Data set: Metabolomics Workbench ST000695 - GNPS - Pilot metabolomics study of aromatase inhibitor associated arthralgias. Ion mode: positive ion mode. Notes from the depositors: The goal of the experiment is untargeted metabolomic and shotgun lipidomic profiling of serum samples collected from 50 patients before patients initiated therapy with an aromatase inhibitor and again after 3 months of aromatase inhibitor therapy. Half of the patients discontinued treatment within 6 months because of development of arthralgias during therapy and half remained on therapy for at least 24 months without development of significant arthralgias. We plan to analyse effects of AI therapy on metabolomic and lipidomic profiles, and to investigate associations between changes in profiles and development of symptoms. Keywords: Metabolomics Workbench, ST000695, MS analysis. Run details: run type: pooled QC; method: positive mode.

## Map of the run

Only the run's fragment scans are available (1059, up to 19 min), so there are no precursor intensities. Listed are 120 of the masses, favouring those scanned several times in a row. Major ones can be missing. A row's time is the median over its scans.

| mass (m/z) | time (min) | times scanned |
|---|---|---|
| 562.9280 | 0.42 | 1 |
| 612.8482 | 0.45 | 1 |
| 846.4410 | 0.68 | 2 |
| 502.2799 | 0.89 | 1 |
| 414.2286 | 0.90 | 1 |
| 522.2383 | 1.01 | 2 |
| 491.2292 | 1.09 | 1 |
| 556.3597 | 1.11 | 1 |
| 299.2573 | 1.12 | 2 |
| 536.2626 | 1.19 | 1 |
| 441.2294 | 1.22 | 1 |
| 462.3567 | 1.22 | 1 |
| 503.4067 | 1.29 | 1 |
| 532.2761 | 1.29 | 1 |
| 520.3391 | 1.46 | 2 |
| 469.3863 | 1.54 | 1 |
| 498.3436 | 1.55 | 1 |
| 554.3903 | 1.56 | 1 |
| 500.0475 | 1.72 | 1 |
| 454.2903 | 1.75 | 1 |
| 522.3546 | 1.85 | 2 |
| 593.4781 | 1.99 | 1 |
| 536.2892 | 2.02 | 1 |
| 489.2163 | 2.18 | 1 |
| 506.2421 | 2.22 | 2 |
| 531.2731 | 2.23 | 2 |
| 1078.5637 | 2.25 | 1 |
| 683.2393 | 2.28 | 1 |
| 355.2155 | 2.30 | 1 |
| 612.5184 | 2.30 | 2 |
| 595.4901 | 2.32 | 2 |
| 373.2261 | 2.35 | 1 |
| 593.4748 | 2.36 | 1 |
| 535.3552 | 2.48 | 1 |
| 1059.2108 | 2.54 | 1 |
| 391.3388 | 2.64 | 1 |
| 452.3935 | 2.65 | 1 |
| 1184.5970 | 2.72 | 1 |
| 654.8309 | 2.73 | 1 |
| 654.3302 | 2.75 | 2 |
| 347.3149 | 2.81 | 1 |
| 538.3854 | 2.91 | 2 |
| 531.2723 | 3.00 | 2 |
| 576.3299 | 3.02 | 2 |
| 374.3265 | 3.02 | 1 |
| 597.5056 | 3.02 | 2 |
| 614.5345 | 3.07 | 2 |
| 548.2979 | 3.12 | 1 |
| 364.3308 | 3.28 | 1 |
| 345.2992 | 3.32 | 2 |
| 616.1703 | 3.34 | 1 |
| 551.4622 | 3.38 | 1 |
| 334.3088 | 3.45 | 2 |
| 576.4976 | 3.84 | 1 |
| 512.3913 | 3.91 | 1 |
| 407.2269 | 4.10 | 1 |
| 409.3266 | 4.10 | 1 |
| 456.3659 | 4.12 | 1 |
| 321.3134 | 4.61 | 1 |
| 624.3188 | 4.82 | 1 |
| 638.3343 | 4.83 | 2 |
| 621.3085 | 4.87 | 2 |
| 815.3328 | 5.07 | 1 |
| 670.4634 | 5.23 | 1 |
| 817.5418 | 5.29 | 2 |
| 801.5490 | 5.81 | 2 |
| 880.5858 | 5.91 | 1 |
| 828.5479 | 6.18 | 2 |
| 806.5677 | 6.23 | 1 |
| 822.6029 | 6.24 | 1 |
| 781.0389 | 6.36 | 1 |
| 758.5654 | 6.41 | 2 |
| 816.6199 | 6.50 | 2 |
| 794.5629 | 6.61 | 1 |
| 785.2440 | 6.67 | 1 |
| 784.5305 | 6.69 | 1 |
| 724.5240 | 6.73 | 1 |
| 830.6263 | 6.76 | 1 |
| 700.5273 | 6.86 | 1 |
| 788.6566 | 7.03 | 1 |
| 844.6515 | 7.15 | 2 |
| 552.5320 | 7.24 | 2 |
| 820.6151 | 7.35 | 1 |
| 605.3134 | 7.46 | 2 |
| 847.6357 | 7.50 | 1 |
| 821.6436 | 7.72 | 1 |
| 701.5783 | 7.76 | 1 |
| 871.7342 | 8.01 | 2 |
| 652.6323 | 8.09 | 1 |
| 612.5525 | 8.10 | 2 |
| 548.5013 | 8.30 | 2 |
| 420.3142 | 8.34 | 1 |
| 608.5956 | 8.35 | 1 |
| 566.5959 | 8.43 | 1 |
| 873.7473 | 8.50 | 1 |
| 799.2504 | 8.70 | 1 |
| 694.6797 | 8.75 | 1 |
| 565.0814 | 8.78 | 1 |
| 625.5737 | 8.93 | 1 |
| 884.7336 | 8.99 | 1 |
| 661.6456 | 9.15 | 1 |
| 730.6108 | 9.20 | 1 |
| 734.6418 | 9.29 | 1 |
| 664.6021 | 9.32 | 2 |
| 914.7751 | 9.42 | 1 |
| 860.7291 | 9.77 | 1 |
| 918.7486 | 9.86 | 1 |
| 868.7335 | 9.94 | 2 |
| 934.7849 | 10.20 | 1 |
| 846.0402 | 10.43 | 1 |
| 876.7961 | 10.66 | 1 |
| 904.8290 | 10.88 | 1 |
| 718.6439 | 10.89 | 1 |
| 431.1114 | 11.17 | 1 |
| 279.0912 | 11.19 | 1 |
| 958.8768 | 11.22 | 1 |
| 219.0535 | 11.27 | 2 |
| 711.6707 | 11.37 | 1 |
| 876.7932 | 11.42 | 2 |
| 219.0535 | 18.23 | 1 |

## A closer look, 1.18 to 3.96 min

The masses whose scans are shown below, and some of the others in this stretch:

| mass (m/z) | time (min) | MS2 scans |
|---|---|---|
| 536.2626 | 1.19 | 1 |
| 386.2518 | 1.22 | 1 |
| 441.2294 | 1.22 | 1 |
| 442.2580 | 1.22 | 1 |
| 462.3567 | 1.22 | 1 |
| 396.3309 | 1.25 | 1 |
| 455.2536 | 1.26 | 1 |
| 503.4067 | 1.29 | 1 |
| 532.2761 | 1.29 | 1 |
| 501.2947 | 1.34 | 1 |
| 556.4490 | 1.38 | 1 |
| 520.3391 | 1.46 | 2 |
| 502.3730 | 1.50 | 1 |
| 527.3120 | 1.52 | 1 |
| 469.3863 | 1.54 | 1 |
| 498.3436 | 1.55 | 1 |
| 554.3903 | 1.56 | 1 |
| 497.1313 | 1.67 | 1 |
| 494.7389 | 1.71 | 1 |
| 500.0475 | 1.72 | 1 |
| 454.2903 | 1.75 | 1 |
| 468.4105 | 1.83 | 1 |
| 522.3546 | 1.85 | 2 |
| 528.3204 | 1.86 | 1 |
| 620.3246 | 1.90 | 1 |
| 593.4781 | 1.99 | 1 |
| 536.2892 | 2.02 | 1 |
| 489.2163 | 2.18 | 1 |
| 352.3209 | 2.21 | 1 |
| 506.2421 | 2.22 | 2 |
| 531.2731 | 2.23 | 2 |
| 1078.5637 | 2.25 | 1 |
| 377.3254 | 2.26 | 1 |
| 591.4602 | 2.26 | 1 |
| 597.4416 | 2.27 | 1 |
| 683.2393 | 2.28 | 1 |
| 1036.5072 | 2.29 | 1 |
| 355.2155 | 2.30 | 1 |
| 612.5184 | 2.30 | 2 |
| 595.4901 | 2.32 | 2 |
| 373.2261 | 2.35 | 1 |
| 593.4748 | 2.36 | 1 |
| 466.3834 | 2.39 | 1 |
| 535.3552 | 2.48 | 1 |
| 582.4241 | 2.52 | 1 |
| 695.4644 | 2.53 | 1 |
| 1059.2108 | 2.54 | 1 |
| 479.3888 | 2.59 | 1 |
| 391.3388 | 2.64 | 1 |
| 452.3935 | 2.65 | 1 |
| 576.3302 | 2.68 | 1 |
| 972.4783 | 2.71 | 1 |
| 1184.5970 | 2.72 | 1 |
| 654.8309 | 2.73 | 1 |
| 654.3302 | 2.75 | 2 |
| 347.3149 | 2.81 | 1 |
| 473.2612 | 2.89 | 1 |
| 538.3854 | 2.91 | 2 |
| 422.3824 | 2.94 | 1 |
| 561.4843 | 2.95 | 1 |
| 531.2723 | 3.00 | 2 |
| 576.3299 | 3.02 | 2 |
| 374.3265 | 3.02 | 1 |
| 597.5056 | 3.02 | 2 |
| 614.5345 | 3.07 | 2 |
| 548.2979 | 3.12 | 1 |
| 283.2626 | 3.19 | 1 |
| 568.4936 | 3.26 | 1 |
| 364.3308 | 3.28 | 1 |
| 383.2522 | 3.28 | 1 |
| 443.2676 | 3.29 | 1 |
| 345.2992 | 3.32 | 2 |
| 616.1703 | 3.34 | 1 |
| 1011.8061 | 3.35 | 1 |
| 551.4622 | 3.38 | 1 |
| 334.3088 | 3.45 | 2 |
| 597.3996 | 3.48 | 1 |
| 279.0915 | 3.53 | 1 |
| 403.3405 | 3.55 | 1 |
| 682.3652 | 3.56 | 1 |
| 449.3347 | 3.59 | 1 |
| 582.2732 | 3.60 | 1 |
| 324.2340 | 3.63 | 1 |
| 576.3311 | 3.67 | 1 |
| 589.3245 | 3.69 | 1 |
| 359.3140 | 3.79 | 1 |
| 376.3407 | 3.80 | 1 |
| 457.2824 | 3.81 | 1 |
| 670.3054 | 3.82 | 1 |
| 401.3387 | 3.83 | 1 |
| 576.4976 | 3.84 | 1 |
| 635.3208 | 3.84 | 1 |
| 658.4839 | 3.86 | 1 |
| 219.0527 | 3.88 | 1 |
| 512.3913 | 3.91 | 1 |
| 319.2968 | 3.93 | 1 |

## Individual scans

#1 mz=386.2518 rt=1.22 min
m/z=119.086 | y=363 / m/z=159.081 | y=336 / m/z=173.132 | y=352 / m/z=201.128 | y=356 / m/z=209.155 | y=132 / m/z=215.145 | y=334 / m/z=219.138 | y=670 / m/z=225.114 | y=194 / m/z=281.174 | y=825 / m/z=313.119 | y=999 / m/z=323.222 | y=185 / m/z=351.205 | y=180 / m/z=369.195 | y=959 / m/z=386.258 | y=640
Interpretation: Small ions: 119.086 C9H11+.

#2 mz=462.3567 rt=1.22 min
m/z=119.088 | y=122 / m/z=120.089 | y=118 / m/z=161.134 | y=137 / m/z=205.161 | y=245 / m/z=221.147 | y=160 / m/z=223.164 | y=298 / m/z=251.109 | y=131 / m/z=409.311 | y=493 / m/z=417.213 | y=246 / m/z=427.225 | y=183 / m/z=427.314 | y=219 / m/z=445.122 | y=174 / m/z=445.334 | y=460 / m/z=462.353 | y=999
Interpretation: Mass differences fit NH3 to 445.334.

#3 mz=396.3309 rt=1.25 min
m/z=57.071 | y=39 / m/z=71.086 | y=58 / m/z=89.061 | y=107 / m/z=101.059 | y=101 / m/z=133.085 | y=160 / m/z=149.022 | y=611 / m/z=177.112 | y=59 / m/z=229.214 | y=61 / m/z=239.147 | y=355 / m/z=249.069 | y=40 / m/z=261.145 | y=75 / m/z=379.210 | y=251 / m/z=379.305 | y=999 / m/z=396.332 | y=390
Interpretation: C20H46NO6+; most likely C20H42O6 as [M+NH4]+. No structure assigned.
Annotated peaks: 71.086 C5H11+; 101.059 C5H9O2+; 133.085 C6H13O3+; 177.112 C8H17O4+; 239.147 C10H23O6+; 379.305 C20H43O6+; 396.332 C20H46NO6+ precursor
Structure candidates for C20H42O6 [M+NH4]+, most likely first: 2-[2-[2-[2-(2-decoxyethoxy)ethoxy]ethoxy]ethoxy]ethanol, CCCCCCCCCCOCCOCCOCCOCCOCCO: 0.38; CCCCCCC(C)CCOCCOCCOCCOCCOCCO: 0.10; none of these: 0.52

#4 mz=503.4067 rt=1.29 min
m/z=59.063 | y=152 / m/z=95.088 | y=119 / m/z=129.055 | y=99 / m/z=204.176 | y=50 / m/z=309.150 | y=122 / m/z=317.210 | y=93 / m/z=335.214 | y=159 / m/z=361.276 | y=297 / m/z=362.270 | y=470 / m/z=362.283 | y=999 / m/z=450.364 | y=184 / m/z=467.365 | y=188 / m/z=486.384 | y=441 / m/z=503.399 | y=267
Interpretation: Ranked ion formulas (unconfirmed): C28H56KN4O+, score 0.17. Mass differences fit NH3 to 486.384.

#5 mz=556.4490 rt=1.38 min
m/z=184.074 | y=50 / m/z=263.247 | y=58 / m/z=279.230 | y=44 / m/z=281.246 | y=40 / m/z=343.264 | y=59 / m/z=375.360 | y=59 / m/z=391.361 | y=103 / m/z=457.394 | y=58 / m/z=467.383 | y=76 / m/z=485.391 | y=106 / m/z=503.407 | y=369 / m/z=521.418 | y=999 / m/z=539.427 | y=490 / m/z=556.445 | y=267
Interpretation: Mass differences fit NH3 to 539.427, H2O + NH3 to 521.418.

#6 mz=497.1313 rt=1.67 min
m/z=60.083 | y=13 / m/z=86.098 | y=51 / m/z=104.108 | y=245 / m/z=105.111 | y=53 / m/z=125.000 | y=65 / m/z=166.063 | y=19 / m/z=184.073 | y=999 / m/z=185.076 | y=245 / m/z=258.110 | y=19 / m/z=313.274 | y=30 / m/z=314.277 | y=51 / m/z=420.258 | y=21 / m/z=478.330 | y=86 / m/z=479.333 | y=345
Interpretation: Small ions: 104.108 C5H14NO+, 86.098 C5H12N+.

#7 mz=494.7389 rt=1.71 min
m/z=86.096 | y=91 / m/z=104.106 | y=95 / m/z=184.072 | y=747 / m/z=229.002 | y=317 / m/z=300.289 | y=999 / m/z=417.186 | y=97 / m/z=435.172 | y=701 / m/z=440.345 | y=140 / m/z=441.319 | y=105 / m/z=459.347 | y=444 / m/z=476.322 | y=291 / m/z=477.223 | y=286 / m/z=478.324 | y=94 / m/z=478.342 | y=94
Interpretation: Small ions: 104.106 C5H14NO+, 86.096 C5H12N+.

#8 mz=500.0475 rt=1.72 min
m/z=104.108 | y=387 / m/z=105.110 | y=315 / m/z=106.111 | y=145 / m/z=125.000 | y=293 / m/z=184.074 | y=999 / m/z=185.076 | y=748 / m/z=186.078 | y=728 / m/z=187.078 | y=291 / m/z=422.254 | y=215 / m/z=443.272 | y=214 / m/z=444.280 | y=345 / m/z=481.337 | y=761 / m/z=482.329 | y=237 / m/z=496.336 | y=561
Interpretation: Small ions: 104.108 C5H14NO+.

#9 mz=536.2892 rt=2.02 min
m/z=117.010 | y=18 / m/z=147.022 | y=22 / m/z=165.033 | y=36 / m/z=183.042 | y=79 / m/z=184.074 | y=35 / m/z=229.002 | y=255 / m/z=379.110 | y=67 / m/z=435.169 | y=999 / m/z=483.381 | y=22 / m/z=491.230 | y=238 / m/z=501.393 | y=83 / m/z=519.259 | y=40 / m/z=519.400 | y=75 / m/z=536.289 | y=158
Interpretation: Ranked ion formulas (unconfirmed): C25H48NO7P2+, score 0.19.

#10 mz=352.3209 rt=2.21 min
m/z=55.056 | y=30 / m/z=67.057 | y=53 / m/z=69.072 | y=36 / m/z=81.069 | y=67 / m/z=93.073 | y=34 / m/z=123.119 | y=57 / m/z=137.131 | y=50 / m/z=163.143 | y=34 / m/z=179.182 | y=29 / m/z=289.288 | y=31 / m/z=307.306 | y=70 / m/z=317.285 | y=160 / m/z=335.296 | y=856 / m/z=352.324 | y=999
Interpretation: Composition C22H42NO2+; not identified further.
Annotated peaks: 81.069 C6H9+; 137.131 C10H17+; 317.285 C22H37O+; 335.296 C22H39O2+; 352.324 C22H42NO2+ precursor

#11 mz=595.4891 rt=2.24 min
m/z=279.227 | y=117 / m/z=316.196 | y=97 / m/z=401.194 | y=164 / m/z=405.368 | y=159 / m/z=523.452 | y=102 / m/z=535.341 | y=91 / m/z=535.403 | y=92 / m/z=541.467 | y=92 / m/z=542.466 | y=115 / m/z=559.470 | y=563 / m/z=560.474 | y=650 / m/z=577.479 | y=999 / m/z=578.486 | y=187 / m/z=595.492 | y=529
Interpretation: Tentative composition C36H67O6+. This scan alone may not settle the call.
Annotated peaks: 523.452 C36H59O2+; 559.470 C36H63O4+; 577.479 C36H65O5+; 595.492 C36H67O6+ precursor

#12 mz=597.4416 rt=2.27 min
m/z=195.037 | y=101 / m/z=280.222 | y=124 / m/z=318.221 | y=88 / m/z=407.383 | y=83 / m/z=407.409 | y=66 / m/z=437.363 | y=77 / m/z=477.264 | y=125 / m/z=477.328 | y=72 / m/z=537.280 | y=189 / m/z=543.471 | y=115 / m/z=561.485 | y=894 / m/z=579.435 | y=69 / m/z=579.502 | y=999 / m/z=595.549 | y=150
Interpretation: Tentative composition C36H62NaO5+. Another ion of the same compound would help confirm this.

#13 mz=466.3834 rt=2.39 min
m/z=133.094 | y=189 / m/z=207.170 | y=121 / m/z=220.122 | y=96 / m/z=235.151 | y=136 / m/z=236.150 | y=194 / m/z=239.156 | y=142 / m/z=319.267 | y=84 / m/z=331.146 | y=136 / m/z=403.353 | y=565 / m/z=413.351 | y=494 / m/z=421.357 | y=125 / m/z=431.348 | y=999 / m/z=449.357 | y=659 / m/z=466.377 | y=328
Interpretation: Mass differences fit NH3 to 449.357, H2O + NH3 to 431.348.

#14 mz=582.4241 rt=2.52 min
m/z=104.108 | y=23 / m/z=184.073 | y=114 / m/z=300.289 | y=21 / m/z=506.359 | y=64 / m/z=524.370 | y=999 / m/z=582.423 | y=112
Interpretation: Ranked ion formulas (unconfirmed): C35H56N3O4+, score 0.09.

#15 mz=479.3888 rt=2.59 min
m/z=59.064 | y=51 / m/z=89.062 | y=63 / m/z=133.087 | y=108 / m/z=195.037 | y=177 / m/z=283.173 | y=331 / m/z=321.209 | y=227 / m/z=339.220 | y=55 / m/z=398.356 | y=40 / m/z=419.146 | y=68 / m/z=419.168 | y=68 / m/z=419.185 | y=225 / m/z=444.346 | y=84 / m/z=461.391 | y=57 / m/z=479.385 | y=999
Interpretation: Tentative composition C26H55O7+. Another ion of the same compound would help confirm this.

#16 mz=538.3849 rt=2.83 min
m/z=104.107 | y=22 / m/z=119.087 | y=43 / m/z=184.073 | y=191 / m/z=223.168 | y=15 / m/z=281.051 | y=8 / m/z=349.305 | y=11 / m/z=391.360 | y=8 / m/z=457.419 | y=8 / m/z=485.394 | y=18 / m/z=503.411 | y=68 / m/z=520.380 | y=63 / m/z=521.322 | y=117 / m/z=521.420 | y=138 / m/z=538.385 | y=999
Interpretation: Level 3: LPC 19:0 | C27H56NO7P | [M+H]+.
Annotated peaks: 104.107 C5H14NO+; 119.087 C9H11+; 184.073 C5H15NO4P+; 223.168 C14H23O2+; 520.380 C27H55NO6P+; 538.385 C27H57NO7P+ precursor

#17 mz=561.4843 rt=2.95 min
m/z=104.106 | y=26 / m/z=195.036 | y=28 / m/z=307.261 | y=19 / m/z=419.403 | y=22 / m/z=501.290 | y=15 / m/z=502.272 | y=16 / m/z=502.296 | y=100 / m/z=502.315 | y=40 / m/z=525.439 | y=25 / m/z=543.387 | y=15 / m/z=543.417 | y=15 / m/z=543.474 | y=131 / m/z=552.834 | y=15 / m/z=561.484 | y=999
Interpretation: Mass differences fit H2O to 543.474. Small ions: 104.106 C5H14NO+.

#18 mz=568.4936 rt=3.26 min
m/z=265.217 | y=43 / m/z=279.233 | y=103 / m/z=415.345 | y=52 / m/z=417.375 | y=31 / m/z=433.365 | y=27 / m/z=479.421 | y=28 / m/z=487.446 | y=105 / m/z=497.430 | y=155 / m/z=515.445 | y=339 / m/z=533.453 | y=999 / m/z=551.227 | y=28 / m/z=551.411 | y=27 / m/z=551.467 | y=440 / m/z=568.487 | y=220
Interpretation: Tentative composition C34H66NO5+.
Annotated peaks: 265.217 C17H29O2+; 279.233 C18H31O2+; 415.345 C24H47O5+; 515.445 C34H59O3+; 533.453 C34H61O4+; 551.467 C34H63O5+

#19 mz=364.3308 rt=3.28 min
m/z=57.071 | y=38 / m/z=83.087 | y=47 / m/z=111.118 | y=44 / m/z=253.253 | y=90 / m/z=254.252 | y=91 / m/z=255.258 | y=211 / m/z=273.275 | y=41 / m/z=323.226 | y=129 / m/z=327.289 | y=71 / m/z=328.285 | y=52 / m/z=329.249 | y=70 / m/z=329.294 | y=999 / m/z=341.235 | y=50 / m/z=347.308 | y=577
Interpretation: Level 4: C22H41N3O | [M+H]+.
Annotated peaks: 253.253 C17H33O+; 329.294 C22H37N2+; 347.308 C22H39N2O+

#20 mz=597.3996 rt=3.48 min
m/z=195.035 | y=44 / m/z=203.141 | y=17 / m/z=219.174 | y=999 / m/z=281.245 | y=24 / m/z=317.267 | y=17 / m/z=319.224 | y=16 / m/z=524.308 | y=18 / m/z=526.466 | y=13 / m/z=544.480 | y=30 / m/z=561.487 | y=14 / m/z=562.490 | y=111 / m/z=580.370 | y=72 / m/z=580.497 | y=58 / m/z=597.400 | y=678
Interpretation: Ranked ion formulas (unconfirmed): C34H53N4O5+, score 0.14.

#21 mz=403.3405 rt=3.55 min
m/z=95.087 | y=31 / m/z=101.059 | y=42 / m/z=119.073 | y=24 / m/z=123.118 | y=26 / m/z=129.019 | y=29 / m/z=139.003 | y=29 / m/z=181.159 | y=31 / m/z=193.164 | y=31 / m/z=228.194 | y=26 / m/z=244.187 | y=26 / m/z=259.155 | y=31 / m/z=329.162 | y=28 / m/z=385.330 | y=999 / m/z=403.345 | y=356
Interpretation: [M+H]+ of C23H46O5; a weak lead is [3-hydroxy-2,2-bis(hydroxymethyl)propyl] octadecanoate, CCCCCCCCCCCCCCCCCC(=O)OCC(CO)(CO)CO or something close to it. Class: Fatty Acyls.
Annotated peaks: 101.059 C5H9O2+; 385.330 C23H45O4+; 403.345 C23H47O5+ precursor
Structure candidates for C23H46O5 [M+H]+, most likely first: [3-hydroxy-2,2-bis(hydroxymethyl)propyl] octadecanoate, CCCCCCCCCCCCCCCCCC(=O)OCC(CO)(CO)CO: 0.22; CC(CCC(C(=O)OCC(CO)(CO)CO)C(C)CC(C)(C)C)CC(C)(C)C: 0.06; none of these: 0.72

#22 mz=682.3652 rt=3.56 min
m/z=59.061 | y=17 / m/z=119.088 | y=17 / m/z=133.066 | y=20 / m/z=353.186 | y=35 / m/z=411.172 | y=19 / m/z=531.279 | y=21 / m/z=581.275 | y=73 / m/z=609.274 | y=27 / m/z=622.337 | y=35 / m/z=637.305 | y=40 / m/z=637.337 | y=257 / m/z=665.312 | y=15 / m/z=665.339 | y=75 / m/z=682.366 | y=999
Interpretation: Ranked ion formulas (unconfirmed): C37H52N3O9+, score 0.17. Mass differences fit NH3 to 665.339. Small ions: 59.061 C2H7N2+.

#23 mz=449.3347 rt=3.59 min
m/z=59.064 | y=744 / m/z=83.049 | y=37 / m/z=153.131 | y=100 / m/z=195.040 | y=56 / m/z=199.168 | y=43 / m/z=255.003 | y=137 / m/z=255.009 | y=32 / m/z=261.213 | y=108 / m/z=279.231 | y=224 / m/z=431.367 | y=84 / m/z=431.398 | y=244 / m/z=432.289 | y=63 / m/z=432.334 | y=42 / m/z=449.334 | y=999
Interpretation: Tentative composition C26H45N2O4+. This scan alone may not settle the call.

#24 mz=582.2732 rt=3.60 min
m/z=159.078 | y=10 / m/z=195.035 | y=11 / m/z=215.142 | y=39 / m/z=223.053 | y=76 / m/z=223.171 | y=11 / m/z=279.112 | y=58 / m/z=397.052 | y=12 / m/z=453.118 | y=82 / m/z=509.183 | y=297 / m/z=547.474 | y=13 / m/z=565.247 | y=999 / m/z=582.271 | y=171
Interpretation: Tentative composition C29H46NO7P2+.
Annotated peaks: 279.112 C8H25O6P2+; 509.183 C25H35O7P2+; 565.247 C29H43O7P2+; 582.271 C29H46NO7P2+ precursor

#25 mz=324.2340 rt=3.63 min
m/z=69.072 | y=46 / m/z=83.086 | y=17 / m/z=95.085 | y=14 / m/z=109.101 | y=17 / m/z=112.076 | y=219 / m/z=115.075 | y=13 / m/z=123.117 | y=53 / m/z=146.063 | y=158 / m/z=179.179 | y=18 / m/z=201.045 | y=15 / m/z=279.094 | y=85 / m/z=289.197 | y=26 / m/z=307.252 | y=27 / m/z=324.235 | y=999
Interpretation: Tentative composition C19H34NOS+.
Annotated peaks: 83.086 C6H11+; 95.085 C7H11+; 109.101 C8H13+; 112.076 C6H10NO+; 123.117 C9H15+; 146.063 C6H12NOS+; 179.179 C13H23+; 289.197 C19H29S+; 324.235 C19H34NOS+ precursor

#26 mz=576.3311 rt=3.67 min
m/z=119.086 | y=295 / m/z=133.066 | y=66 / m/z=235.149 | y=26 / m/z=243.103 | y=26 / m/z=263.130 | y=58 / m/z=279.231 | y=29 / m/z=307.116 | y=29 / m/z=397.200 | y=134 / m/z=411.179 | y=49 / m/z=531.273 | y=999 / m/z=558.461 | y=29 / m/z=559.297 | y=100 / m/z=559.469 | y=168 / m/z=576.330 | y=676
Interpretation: Ranked ion formulas (unconfirmed): C35H46NO6+, score 0.09. Mass differences fit C2H7N to 531.273. Small ions: 119.086 C9H11+.

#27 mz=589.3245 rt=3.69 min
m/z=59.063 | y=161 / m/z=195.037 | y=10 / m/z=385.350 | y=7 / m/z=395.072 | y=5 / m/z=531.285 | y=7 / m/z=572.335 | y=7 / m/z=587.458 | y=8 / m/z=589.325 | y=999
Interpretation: Tentative composition C35H45N2O6+. Another ion of the same compound would help confirm this.

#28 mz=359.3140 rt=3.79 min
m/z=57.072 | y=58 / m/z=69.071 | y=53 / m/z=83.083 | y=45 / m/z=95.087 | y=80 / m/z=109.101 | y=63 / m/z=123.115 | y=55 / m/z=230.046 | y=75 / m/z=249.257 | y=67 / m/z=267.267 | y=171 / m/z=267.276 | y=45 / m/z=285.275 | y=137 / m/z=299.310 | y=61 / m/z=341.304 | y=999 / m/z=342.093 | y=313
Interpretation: Probably MG 18:0, C21H42O4, as [M+H]+. This scan alone may not settle the call.
Annotated peaks: 95.087 C7H11+; 109.101 C8H13+; 249.257 C18H33+; 267.267 C18H35O+; 341.304 C21H41O3+

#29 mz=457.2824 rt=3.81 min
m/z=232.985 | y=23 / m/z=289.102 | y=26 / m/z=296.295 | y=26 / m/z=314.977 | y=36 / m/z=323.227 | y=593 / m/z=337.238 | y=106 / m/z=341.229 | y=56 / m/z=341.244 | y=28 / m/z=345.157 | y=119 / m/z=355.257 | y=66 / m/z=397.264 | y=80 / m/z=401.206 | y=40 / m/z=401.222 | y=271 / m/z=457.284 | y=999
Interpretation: Tentative composition C28H42O3P+. This scan alone may not settle the call.

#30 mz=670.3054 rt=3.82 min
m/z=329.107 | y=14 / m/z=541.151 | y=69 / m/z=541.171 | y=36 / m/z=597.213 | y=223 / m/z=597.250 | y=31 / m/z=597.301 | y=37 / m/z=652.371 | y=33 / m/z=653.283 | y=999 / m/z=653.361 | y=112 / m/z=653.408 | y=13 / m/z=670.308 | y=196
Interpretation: Ranked ion formulas (unconfirmed): C38H44N3O8+, score 0.11. Mass differences fit NH3 to 653.283.

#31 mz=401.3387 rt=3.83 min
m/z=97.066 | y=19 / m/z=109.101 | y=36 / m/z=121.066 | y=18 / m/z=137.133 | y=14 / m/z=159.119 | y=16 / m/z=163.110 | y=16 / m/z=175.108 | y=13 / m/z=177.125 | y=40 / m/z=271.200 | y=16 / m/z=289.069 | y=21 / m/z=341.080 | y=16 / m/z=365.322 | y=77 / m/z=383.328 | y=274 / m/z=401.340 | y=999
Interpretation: C27H45O2+; most likely C27H44O2 as [M+H]+. No structure assigned.
Annotated peaks: 97.066 C6H9O+; 109.101 C8H13+; 121.066 C8H9O+; 137.133 C10H17+; 365.322 C27H41+; 383.328 C27H43O+; 401.340 C27H45O2+ precursor
Structure candidates, most likely first: alfacalcidol, C=C1C(=CC=C2CCCC3(C)C2CCC3C(C)CCCC(C)C)CC(O)CC1O as [M+H]+: 0.21; 7alpha,25-dihydroxycholesterol, CC(CCCC(C)(C)O)C1CCC2C3C(O)C=C4CC(O)CCC4(C)C3CCC12C as [M+H-H2O]+: 0.07; cholesta-5,7-dien-3beta,25-diol, CC(CCCC(C)(C)O)C1CCC2C3=CC=C4CC(O)CCC4(C)C3CCC21C as [M+H]+: 0.03; none of these: 0.69

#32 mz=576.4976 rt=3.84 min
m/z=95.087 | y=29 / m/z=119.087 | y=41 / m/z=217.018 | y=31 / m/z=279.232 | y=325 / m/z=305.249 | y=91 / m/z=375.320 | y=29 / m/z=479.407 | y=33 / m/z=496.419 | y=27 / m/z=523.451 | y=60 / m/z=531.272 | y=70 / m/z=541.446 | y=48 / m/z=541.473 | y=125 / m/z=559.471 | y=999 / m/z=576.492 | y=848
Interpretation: Ranked ion formulas (unconfirmed): C36H66NO4+, score 0.78. The first would be C36H62O4 as [M+NH4]+. Assuming C36H66NO4+: fragments: 559.471 C36H63O4+, 523.451 C36H59O2+, 305.249 C20H33O2+, 279.232 C18H31O2+. Mass differences fit NH3 to 559.471.

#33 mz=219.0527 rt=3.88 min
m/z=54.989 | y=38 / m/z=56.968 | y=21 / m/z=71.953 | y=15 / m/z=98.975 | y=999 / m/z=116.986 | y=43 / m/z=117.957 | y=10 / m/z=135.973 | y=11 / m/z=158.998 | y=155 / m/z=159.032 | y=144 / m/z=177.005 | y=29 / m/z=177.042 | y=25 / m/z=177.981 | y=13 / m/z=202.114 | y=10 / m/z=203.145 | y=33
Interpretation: Reads as metal adduct ion.

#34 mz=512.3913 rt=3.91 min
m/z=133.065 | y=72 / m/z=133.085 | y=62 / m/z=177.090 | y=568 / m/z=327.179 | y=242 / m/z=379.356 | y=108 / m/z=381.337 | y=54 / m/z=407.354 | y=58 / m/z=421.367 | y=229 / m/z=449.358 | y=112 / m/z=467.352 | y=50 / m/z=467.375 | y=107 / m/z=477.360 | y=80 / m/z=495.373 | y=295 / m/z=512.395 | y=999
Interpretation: C29H54NO6+; most likely C29H50O6 as [M+NH4]+. No structure assigned. This scan alone may not settle the call.
Annotated peaks: 133.065 C9H9O+; 177.090 C11H13O2+; 327.179 C17H27O6+; 379.356 C25H47O2+; 381.337 C24H45O3+; 407.354 C26H47O3+; 421.367 C27H49O3+; 467.375 C28H51O5+; 477.360 C29H49O5+; 495.373 C29H51O6+; 512.395 C29H54NO6+ precursor

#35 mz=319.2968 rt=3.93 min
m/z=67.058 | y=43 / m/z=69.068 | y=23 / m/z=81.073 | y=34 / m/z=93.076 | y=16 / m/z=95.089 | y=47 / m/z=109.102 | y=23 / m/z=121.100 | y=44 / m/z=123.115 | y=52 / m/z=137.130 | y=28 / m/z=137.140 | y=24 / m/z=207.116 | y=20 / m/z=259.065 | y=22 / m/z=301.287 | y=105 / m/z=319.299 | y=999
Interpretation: Tentative composition C22H39O+. Another ion of the same compound would help confirm this.

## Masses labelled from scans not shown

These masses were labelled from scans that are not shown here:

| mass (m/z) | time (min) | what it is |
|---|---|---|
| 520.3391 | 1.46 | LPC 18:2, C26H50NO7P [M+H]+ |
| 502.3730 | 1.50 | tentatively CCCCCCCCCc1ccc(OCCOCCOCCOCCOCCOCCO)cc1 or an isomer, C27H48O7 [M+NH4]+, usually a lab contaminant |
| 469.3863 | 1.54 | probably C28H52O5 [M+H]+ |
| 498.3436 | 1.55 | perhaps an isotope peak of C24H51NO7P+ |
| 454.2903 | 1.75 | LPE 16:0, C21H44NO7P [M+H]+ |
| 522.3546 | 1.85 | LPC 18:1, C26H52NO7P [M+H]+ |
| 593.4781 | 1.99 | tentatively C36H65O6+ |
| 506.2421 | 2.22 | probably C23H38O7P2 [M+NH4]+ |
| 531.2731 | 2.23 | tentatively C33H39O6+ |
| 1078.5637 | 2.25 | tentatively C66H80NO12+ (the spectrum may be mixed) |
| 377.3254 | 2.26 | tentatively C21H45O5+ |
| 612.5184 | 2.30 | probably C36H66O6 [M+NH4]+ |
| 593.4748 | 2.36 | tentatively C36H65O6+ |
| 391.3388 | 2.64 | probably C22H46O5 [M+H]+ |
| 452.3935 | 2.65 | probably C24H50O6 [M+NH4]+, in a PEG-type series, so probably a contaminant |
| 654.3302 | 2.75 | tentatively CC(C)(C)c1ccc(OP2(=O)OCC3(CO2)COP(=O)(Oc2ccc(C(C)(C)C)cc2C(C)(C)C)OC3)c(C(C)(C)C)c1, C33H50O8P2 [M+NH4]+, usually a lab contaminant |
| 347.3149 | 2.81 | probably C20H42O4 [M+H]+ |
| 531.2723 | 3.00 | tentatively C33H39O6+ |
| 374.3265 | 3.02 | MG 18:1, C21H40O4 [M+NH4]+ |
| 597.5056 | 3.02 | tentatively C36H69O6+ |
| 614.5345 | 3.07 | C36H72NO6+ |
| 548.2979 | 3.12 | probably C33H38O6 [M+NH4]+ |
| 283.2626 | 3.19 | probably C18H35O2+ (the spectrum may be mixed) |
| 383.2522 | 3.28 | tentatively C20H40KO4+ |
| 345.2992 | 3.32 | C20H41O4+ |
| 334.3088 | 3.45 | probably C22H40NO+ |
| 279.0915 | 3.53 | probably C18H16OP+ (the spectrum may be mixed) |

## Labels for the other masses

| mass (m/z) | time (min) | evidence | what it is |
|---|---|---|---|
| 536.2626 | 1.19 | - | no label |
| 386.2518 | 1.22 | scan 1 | no label |
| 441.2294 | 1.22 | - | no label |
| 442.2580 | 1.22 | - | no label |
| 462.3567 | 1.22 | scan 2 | no label |
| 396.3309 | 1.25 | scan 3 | probably C20H42O6 [M+NH4]+ |
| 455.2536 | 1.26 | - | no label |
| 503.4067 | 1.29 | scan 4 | no label |
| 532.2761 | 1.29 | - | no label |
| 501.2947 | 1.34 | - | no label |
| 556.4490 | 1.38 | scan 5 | no label |
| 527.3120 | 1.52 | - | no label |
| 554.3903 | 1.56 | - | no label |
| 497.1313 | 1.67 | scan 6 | no label |
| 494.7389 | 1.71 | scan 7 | no label |
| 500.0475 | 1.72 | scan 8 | no label |
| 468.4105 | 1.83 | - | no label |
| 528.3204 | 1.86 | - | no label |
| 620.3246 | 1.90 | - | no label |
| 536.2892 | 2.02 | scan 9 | no label |
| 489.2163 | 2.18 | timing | probably [M+H]+ of the molecule that gives 506.2421 (C23H38O7P2) |
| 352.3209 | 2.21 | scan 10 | C22H42NO2+ |
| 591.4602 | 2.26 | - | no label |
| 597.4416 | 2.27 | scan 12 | tentatively C36H62NaO5+ |
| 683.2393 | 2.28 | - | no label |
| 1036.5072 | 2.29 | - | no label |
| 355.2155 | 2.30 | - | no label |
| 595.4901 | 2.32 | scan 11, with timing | probably [M+H]+ of the molecule that gives 612.5184 (C36H66O6) |
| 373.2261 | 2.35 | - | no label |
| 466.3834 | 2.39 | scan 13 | no label |
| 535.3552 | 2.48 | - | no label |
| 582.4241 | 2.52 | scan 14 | no label |
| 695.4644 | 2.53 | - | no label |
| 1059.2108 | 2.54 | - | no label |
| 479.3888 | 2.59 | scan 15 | tentatively C26H55O7+ |
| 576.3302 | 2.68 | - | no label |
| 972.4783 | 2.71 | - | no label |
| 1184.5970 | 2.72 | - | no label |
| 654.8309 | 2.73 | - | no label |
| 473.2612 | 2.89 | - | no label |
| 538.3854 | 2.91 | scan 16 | LPC 19:0, C27H56NO7P [M+H]+ |
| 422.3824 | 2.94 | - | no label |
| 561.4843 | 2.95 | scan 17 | no label |
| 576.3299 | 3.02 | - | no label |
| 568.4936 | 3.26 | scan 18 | tentatively C34H66NO5+ |
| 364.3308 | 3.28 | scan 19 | probably C22H41N3O [M+H]+ |
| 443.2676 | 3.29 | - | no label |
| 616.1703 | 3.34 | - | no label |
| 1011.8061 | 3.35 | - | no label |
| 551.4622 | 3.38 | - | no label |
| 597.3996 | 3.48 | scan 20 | no label |
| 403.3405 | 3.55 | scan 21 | tentatively [3-hydroxy-2,2-bis(hydroxymethyl)propyl] octadecanoate or an isomer, C23H46O5 [M+H]+, usually a lab contaminant |
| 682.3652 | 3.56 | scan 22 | no label |
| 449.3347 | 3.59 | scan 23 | tentatively C26H45N2O4+ |
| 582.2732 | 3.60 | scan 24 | tentatively C29H46NO7P2+ |
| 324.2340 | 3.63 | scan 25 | tentatively C19H34NOS+ |
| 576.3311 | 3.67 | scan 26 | no label |
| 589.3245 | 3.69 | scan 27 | tentatively C35H45N2O6+ |
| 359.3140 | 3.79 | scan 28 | likely MG 18:0, C21H42O4 [M+H]+ |
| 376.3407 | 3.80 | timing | probably [M+NH4]+ of the molecule that gives 359.3140 (likely MG 18:0) |
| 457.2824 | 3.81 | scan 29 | tentatively C28H42O3P+ |
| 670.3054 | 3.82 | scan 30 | no label |
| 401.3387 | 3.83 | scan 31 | probably C27H44O2 [M+H]+ |
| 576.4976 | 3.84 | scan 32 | no label |
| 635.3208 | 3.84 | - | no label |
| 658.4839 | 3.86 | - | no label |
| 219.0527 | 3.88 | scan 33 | probably a metal adduct ion |
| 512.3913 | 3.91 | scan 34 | probably C29H50O6 [M+NH4]+ |
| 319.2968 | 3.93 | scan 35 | tentatively C22H39O+ |

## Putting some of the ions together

- At 2.22 min, 2 masses probably come from one molecule, C23H38O7P2: 506.2421 [M+NH4]+ and 489.2163 [M+H]+.
- At 2.30 min, 2 masses probably come from one molecule, C36H66O6: 612.5184 [M+NH4]+ and 595.4901 [M+H]+.
- At 3.79 min, 2 masses probably come from one molecule, likely MG 18:0 (C21H42O4): 359.3140 [M+H]+ and 376.3407 [M+NH4]+.